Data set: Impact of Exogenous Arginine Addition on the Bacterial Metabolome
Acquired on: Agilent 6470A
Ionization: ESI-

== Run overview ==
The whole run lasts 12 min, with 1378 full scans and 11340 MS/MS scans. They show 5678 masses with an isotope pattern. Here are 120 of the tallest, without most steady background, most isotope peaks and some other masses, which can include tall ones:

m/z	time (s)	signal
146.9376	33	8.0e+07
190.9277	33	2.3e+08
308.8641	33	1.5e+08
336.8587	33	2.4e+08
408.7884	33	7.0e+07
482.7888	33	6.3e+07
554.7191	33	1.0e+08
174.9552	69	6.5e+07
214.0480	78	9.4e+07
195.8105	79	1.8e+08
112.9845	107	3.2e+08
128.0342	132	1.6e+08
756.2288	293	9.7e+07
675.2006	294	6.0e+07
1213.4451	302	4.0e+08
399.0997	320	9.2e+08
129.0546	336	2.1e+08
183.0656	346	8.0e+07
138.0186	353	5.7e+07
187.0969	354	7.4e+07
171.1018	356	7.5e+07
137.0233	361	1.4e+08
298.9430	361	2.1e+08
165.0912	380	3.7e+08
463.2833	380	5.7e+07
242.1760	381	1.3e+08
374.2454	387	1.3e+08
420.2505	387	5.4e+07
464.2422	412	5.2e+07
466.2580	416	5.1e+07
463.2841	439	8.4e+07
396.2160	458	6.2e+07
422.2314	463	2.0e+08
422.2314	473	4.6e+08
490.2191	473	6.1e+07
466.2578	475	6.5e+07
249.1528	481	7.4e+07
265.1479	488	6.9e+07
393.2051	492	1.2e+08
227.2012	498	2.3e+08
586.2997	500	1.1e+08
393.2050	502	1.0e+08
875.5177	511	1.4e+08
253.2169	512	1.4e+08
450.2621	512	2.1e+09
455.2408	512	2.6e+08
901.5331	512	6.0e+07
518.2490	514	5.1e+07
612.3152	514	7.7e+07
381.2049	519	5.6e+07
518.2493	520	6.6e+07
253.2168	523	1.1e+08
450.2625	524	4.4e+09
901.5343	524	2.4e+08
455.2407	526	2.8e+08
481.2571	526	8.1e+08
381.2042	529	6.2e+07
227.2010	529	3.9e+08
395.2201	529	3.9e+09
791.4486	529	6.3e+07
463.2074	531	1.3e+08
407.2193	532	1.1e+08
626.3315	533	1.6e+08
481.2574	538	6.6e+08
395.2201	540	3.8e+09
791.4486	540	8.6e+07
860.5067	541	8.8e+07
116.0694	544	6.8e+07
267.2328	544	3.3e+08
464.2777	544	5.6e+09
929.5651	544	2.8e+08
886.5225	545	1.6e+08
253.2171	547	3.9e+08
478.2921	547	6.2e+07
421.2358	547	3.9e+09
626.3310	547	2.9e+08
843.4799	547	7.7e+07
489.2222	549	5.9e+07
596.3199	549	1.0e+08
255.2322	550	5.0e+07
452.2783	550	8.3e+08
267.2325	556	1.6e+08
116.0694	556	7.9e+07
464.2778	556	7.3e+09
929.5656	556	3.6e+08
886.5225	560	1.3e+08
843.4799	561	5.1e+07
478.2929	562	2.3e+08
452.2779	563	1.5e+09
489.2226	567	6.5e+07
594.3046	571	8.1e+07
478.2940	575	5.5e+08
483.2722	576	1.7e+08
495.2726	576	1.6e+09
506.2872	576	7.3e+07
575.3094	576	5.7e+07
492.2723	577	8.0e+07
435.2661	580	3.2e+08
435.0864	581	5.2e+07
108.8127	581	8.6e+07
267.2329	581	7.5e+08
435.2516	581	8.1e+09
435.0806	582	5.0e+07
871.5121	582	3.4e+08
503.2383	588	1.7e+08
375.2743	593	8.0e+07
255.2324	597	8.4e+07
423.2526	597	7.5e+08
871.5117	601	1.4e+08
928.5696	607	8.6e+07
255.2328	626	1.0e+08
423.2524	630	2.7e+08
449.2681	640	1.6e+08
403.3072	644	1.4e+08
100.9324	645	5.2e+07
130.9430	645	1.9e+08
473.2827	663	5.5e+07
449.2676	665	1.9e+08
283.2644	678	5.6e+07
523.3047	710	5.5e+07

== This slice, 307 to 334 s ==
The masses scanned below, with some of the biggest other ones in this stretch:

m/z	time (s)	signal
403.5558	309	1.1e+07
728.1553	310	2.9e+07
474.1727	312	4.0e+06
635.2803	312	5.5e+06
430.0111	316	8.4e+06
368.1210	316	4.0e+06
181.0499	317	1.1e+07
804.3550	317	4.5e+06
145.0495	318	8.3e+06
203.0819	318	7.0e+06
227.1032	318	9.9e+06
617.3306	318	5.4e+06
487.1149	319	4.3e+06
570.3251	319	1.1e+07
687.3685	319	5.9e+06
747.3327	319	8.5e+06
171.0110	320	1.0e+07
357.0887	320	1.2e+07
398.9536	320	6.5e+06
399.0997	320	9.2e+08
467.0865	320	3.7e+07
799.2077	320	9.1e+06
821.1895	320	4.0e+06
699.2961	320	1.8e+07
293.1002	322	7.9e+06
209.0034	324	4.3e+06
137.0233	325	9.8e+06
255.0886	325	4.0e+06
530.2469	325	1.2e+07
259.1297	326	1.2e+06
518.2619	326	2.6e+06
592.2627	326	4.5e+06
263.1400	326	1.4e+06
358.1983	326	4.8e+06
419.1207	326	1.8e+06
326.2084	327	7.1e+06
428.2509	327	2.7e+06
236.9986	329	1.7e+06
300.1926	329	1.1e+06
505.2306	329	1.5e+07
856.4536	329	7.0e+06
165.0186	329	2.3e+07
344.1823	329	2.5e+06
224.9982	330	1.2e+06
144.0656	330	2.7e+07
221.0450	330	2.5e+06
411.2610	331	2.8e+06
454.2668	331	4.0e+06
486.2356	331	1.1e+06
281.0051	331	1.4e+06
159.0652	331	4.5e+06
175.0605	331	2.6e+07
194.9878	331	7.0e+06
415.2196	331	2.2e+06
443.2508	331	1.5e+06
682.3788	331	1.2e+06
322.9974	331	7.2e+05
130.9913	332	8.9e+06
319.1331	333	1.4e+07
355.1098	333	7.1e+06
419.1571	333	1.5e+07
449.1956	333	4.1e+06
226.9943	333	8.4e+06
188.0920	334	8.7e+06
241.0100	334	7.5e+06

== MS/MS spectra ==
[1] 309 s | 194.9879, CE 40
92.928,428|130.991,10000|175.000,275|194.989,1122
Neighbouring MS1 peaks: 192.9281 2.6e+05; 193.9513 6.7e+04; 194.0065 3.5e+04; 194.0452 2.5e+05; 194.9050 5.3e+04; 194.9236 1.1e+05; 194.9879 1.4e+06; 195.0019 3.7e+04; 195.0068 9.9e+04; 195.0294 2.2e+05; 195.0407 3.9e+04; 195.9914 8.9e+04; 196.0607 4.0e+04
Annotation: Best ion formula, uncertain: C4HF6O2-.
Ranked candidates for C4H2F6O2 [M-H]-: 3,3,3-trifluoro-2-(trifluoromethyl)propanoic acid, O=C(O)C(C(F)(F)F)C(F)(F)F, p=28% | not listed, p=72%

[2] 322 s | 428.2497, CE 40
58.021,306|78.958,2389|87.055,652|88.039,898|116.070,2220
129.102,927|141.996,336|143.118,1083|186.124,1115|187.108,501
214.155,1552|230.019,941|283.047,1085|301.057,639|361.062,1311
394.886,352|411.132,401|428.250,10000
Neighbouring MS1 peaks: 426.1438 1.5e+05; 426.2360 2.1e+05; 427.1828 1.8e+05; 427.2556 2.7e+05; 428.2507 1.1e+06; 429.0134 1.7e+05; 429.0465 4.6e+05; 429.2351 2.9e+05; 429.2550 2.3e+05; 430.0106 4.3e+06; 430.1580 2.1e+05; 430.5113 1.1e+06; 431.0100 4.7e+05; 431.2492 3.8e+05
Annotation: No formula scored well. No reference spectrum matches.

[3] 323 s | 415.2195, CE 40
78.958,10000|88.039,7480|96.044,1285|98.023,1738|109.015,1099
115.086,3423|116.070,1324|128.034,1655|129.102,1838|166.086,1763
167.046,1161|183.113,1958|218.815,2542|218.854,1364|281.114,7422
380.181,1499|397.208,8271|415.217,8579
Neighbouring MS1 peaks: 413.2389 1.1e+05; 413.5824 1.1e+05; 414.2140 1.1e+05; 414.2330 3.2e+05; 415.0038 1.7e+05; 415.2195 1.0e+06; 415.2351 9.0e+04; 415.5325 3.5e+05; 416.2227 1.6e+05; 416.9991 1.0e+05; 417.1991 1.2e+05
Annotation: Precursor loses H2O to 397.208, H2O + NH3 to 380.181. No formula scored well. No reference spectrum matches.

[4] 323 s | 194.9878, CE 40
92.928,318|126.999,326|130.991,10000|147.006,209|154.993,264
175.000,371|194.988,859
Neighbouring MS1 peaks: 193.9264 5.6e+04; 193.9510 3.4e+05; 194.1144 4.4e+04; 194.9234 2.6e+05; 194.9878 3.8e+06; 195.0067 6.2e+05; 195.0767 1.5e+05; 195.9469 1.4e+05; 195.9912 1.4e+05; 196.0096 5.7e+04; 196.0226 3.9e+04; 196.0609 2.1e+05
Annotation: Best ion formula, uncertain: C4HF6O2-.
Ranked candidates for C4H2F6O2 [M-H]-: 3,3,3-trifluoro-2-(trifluoromethyl)propanoic acid, O=C(O)C(C(F)(F)F)C(F)(F)F, p=28% | not listed, p=72%

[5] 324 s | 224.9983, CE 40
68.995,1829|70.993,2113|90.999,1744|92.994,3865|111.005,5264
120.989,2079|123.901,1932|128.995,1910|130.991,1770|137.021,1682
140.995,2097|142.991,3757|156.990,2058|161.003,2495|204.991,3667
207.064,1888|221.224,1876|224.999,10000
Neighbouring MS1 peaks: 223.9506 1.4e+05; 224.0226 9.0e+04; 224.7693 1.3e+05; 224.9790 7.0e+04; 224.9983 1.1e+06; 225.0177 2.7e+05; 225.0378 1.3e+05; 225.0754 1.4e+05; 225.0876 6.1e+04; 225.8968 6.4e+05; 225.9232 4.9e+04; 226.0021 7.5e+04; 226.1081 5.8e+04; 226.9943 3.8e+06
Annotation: Precursor loses HF to 204.991. Fragment formulas: 111.005 C3H2F3O-, 92.994 C3F3-. Best ion formula, uncertain: C5H3F6O3-.

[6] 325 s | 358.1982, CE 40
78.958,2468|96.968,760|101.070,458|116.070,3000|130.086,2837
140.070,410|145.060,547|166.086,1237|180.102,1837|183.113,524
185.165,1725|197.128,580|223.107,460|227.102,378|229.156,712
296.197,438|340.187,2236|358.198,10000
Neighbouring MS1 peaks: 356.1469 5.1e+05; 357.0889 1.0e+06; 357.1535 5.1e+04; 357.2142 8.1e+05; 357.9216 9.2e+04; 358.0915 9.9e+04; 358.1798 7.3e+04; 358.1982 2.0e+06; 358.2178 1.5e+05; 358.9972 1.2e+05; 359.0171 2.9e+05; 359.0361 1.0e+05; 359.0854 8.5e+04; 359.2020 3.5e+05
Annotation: Fragments: 340.187 C16H26N3O5-, 185.165 C10H21N2O-, 180.102 C10H14NO2-, 166.086 C9H12NO2-, 130.086 C6H12NO2-, 116.070 C5H10NO2-. Likely formula C16H29N3O6 ([M-H]-, ion C16H28N3O6-).
Ranked candidates for C16H29N3O6 [M-H]-: Glu-Leu-Val, CC(C)CC(NC(=O)C(N)CCC(=O)O)C(=O)NC(C(=O)O)C(C)C, p=18% | Glu-Ile-Val, CCC(C)C(NC(=O)C(N)CCC(=O)O)C(=O)NC(C(=O)O)C(C)C, p=10% | not listed, p=72%

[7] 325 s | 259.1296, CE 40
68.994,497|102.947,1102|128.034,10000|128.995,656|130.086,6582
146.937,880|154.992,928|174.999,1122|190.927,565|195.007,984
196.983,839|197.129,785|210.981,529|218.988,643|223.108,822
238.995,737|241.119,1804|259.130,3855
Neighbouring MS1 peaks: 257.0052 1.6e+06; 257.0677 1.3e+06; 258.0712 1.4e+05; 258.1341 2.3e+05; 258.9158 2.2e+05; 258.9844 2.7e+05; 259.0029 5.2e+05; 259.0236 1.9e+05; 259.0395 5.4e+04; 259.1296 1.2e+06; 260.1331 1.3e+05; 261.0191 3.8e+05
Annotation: Precursor loses C5H7NO3 to 130.086. Best ion formula, uncertain: C11H19N2O5-. Another ion of the same compound would help confirm this. The spectrum may be mixed.

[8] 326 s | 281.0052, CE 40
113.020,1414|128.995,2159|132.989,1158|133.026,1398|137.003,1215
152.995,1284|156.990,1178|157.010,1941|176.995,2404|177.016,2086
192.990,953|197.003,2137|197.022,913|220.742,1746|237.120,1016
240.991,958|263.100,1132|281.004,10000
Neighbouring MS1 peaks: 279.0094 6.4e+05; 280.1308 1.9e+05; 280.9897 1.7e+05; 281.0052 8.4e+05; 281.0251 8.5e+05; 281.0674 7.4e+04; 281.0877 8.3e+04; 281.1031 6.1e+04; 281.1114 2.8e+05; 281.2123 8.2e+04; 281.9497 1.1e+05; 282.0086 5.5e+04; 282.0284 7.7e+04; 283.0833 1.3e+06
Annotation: Composition C8H4F7O3-; not identified further. Another ion of the same compound would help confirm this.

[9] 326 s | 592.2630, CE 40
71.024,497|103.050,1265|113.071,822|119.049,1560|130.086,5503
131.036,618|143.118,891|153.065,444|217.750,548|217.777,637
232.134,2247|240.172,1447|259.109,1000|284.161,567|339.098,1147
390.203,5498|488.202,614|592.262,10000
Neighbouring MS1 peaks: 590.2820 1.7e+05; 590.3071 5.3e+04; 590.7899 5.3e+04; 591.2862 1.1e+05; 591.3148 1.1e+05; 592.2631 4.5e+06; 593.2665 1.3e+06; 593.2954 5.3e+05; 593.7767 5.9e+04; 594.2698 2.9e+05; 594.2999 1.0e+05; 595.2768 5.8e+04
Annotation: Fragments: 232.134 C14H18NO2-, 130.086 C6H12NO2-. Likely formula C27H39N5O10 ([M-H]-, ion C27H38N5O10-).

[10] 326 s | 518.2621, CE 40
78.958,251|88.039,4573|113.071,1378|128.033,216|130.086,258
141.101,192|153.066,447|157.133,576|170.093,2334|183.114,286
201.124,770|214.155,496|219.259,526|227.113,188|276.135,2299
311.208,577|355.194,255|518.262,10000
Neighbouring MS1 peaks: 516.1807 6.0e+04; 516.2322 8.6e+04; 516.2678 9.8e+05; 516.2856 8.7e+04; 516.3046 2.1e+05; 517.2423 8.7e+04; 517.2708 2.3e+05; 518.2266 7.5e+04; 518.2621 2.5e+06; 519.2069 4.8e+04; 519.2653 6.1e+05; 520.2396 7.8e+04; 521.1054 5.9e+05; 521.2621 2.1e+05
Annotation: No formula scored well. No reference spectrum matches.

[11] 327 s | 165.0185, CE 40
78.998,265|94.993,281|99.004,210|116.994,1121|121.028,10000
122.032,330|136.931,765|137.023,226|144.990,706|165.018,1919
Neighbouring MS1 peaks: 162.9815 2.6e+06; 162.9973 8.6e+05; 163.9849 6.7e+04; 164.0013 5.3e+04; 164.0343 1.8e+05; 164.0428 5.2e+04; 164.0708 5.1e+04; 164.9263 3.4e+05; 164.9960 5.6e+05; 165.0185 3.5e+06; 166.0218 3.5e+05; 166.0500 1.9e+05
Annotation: Likely formula C8H6O4 ([M-H]-, ion C8H5O4-).
Ranked candidates for C8H6O4 [M-H]-: Terephthalic acid, O=C(O)c1ccc(C(=O)O)cc1, p=27% | not listed, p=73%

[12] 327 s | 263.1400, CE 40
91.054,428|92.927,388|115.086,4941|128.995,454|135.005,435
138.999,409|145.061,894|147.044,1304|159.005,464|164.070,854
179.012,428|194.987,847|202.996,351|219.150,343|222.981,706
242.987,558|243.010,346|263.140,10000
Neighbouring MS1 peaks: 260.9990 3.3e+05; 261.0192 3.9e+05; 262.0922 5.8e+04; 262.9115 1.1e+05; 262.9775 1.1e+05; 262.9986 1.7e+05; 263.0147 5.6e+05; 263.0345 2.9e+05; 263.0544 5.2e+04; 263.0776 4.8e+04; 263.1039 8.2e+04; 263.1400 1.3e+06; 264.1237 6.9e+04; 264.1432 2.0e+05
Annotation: Assigned ions: 164.070 C9H10NO2-, 147.044 C9H7O2-, 145.061 C5H9N2O3-, 115.086 C5H11N2O-. Composition C14H19N2O3-; not identified further.

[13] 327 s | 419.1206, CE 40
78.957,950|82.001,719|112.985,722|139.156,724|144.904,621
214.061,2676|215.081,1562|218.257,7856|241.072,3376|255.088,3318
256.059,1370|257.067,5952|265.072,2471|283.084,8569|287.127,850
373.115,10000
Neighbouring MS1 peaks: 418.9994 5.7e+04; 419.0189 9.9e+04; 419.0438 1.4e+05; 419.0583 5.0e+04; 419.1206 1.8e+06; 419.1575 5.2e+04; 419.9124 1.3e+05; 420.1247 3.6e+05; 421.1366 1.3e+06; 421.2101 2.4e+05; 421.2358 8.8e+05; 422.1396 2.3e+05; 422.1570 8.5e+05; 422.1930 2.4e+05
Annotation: Composition C18H19N4O8-; not identified further. Another ion of the same compound would help confirm this.

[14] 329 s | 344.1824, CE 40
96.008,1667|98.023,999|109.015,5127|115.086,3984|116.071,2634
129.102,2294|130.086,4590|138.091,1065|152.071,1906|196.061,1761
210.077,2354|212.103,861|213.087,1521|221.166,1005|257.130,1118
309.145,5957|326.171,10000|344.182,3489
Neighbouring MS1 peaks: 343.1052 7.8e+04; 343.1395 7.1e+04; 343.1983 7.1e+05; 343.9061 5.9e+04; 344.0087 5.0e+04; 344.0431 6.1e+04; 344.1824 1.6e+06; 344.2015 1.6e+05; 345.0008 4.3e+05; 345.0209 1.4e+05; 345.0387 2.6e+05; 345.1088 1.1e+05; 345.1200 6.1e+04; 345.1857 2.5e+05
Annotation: Peaks explained: 326.171 C15H24N3O5-, 309.145 C15H21N2O5-, 130.086 C6H12NO2-. Likely formula C15H27N3O6 ([M-H]-, ion C15H26N3O6-).

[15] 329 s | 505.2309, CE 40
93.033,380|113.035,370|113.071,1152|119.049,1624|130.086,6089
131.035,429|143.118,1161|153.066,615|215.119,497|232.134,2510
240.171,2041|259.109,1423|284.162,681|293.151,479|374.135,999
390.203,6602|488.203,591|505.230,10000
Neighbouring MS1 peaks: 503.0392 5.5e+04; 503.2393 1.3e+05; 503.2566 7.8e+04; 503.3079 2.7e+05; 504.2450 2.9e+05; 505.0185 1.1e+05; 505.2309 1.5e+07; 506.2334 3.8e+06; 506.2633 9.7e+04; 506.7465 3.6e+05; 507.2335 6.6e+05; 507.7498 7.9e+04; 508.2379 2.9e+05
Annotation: Assigned product ions: 232.134 C14H18NO2-, 130.086 C6H12NO2-. Likely formula C24H34N4O8 ([M-H]-, ion C24H33N4O8-).

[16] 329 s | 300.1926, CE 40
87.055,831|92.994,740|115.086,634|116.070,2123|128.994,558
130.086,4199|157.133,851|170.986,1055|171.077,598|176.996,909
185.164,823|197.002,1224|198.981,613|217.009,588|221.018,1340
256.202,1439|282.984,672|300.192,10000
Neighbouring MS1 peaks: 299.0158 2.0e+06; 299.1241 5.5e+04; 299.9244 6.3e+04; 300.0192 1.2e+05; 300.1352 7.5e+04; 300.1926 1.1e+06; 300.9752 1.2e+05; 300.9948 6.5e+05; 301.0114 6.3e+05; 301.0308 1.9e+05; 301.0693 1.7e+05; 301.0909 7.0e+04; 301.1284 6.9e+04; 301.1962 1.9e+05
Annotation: Likely formula C14H27N3O4 ([M-H]-, ion C14H26N3O4-).

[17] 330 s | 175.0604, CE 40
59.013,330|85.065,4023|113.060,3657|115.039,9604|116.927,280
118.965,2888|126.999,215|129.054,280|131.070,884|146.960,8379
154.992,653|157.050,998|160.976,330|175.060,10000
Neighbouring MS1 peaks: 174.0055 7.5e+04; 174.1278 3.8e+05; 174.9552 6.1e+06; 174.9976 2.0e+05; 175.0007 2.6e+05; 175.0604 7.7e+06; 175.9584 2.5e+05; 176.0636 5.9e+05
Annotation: Assigned product ions: 157.050 C7H9O4-, 131.070 C6H11O3-, 115.039 C5H7O3-, 113.060 C6H9O2-, 85.065 C5H9O-. Composition C7H11O5-; not identified further.

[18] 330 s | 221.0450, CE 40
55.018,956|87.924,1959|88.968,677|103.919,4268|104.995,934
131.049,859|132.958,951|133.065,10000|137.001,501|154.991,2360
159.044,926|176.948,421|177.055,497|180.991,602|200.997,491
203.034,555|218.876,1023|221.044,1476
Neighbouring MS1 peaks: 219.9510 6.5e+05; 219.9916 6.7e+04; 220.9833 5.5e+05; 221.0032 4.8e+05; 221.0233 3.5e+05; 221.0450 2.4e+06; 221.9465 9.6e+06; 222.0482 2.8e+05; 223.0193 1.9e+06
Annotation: Fragment formulas: 159.044 C10H7O2-, 133.065 C9H9O-, 131.049 C9H7O-, 55.018 C3H3O-. Likely formula C11H10O5 ([M-H]-, ion C11H9O5-).
Ranked candidates for C11H10O5 [M-H]-: 2-Succinylbenzoate, O=C(O)CCC(=O)c1ccccc1C(=O)O, p=10% | not listed, p=90%

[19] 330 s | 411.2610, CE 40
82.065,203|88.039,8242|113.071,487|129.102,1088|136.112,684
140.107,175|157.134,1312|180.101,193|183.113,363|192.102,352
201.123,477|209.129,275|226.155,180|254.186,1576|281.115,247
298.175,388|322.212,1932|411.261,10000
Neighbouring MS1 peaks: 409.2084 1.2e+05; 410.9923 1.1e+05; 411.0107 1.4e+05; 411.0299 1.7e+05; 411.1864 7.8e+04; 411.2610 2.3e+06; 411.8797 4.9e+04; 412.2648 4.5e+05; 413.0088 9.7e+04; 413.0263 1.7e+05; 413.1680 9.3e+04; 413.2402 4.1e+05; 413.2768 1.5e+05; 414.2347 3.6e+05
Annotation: Fragment formulas: 322.212 C17H28N3O3-, 254.186 C13H24N3O2-, 157.134 C8H17N2O-, 88.039 C3H6NO2-. Composition C20H35N4O5-; not identified further.

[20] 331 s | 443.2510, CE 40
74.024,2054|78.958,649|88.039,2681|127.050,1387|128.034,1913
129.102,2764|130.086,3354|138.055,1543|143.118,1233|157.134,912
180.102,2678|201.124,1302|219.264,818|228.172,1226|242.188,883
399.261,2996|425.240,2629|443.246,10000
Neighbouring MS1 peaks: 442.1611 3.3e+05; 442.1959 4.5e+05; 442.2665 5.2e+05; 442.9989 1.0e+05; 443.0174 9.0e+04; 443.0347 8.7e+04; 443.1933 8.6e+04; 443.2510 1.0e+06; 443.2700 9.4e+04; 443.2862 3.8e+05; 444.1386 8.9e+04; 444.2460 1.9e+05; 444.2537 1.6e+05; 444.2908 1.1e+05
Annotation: Composition C20H35N4O7-; not identified further. Likely class: Polypeptides. Another ion of the same compound would help confirm this.

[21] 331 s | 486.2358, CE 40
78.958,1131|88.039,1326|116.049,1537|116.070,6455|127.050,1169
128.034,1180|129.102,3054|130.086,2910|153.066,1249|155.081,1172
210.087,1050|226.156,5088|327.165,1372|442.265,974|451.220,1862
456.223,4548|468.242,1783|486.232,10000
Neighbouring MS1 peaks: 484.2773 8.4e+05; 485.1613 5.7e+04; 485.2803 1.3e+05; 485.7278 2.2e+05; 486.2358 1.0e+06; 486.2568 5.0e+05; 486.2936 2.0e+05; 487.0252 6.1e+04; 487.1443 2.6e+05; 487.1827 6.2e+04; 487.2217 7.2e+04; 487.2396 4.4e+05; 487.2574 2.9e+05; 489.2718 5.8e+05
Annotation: Fragments: 456.223 C23H30N5O5-, 226.156 C11H20N3O2-, 116.070 C5H10NO2-. Likely formula C24H33N5O6 ([M-H]-, ion C24H32N5O6-).

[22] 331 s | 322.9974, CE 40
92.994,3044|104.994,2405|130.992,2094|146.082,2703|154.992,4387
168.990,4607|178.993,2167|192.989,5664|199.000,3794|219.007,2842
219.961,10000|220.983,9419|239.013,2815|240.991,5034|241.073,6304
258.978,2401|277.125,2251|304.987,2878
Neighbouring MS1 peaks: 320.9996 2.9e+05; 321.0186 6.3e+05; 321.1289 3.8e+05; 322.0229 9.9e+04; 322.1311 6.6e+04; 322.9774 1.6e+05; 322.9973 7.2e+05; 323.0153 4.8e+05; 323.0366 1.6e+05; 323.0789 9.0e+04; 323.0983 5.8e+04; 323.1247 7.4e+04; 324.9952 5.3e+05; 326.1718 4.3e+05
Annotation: Fragment formulas: 240.991 C6H4F7S-, 220.983 C6F7O-, 192.989 C5F7-, 92.994 C3F3-. Best ion formula, uncertain: C10H6F7O2S-. The spectrum may be mixed.

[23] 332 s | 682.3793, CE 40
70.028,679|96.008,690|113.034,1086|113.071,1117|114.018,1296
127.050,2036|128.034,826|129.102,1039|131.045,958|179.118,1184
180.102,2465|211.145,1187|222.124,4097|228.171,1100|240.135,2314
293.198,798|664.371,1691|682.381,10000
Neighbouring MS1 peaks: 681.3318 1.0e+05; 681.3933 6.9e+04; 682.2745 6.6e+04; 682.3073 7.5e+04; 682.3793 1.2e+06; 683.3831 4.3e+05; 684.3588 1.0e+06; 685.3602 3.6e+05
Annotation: Peaks explained: 664.371 C42H48F2N3O2-, 240.135 C11H18N3O3-, 179.118 C10H15N2O-, 127.050 C5H7N2O2-, 114.018 C4H4NO3-, 113.071 C5H9N2O-. Formula only (level 4): C42H51F2N3O3, [M-H]-.

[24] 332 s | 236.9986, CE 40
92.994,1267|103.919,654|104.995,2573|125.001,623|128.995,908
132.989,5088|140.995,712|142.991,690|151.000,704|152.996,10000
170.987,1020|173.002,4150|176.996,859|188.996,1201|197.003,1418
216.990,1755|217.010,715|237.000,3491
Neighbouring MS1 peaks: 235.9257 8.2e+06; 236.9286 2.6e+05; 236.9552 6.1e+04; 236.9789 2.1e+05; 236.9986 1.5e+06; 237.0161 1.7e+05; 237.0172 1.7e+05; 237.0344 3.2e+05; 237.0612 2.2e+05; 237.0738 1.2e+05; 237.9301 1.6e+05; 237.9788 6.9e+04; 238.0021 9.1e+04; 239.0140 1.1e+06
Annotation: Composition C6H3F6O3-; not identified further.

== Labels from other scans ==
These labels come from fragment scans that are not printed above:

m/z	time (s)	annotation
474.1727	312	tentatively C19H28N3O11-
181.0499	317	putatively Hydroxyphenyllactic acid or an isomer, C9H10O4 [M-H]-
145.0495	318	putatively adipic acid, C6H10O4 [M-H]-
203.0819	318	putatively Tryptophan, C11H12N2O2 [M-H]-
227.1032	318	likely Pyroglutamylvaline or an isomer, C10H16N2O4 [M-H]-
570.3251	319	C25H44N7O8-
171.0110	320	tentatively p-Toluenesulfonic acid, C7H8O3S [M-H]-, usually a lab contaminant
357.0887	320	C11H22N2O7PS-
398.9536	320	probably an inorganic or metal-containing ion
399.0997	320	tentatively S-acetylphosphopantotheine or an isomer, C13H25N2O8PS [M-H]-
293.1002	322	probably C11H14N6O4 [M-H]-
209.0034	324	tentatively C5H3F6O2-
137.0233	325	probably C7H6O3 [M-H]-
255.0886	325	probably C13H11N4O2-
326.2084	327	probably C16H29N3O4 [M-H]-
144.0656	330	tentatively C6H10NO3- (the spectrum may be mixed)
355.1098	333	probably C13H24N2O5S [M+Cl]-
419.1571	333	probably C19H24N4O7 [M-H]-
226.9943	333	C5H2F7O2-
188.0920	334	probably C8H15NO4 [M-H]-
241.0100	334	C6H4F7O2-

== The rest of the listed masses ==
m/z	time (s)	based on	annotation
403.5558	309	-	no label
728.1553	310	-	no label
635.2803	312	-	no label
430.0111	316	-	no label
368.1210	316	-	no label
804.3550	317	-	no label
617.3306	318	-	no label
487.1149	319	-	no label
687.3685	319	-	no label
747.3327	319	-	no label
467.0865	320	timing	probably [M-H+HCOONa]- of the molecule that gives 399.0997 (tentatively S-acetylphosphopantotheine or an isomer)
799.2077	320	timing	probably [2M-H]- of the molecule that gives 399.0997 (tentatively S-acetylphosphopantotheine or an isomer)
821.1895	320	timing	probably [2M+Na-2H]- of the molecule that gives 399.0997 (tentatively S-acetylphosphopantotheine or an isomer)
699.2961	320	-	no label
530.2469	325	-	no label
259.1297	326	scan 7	tentatively C11H19N2O5- (the spectrum may be mixed)
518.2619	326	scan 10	no label
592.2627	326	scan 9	probably C27H39N5O10 [M-H]-
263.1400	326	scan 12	C14H19N2O3-
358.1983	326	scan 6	probably C16H29N3O6 [M-H]-
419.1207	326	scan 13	probably C18H19N4O8-
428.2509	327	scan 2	no label
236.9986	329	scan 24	C6H3F6O3-
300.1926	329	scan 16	probably C14H27N3O4 [M-H]-
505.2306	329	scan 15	probably C24H34N4O8 [M-H]-
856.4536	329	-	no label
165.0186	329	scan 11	probably C8H6O4 [M-H]-
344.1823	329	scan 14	probably C15H27N3O6 [M-H]-
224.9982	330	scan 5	tentatively C5H3F6O3-
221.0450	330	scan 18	probably C11H10O5 [M-H]-
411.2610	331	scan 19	C20H35N4O5-
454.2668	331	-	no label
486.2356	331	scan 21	probably C24H33N5O6 [M-H]-
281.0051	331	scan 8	probably C8H4F7O3-
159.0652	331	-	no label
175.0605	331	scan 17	C7H11O5-
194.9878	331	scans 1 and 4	tentatively C4HF6O2-
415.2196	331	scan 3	no label
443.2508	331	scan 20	probably C20H35N4O7-
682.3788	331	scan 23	probably C42H51F2N3O3 [M-H]-
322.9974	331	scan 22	tentatively C10H6F7O2S- (the spectrum may be mixed)
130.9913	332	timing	probably an in-source fragment of the molecule that gives 194.9878 (tentatively C4HF6O2-)
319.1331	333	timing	probably [M-H]- of the molecule that gives 355.1098 (C13H24N2O5S)
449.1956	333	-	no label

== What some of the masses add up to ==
- At 320 s, 4 masses probably come from one molecule, tentatively S-acetylphosphopantotheine or an isomer (C13H25N2O8PS): 399.0997 [M-H]-, 467.0865 [M-H+HCOONa]-, 799.2077 [2M-H]- and 821.1895 [2M+Na-2H]-.
- At 333 s, 2 masses probably come from one molecule, C13H24N2O5S: 355.1098 [M+Cl]- and 319.1331 [M-H]-.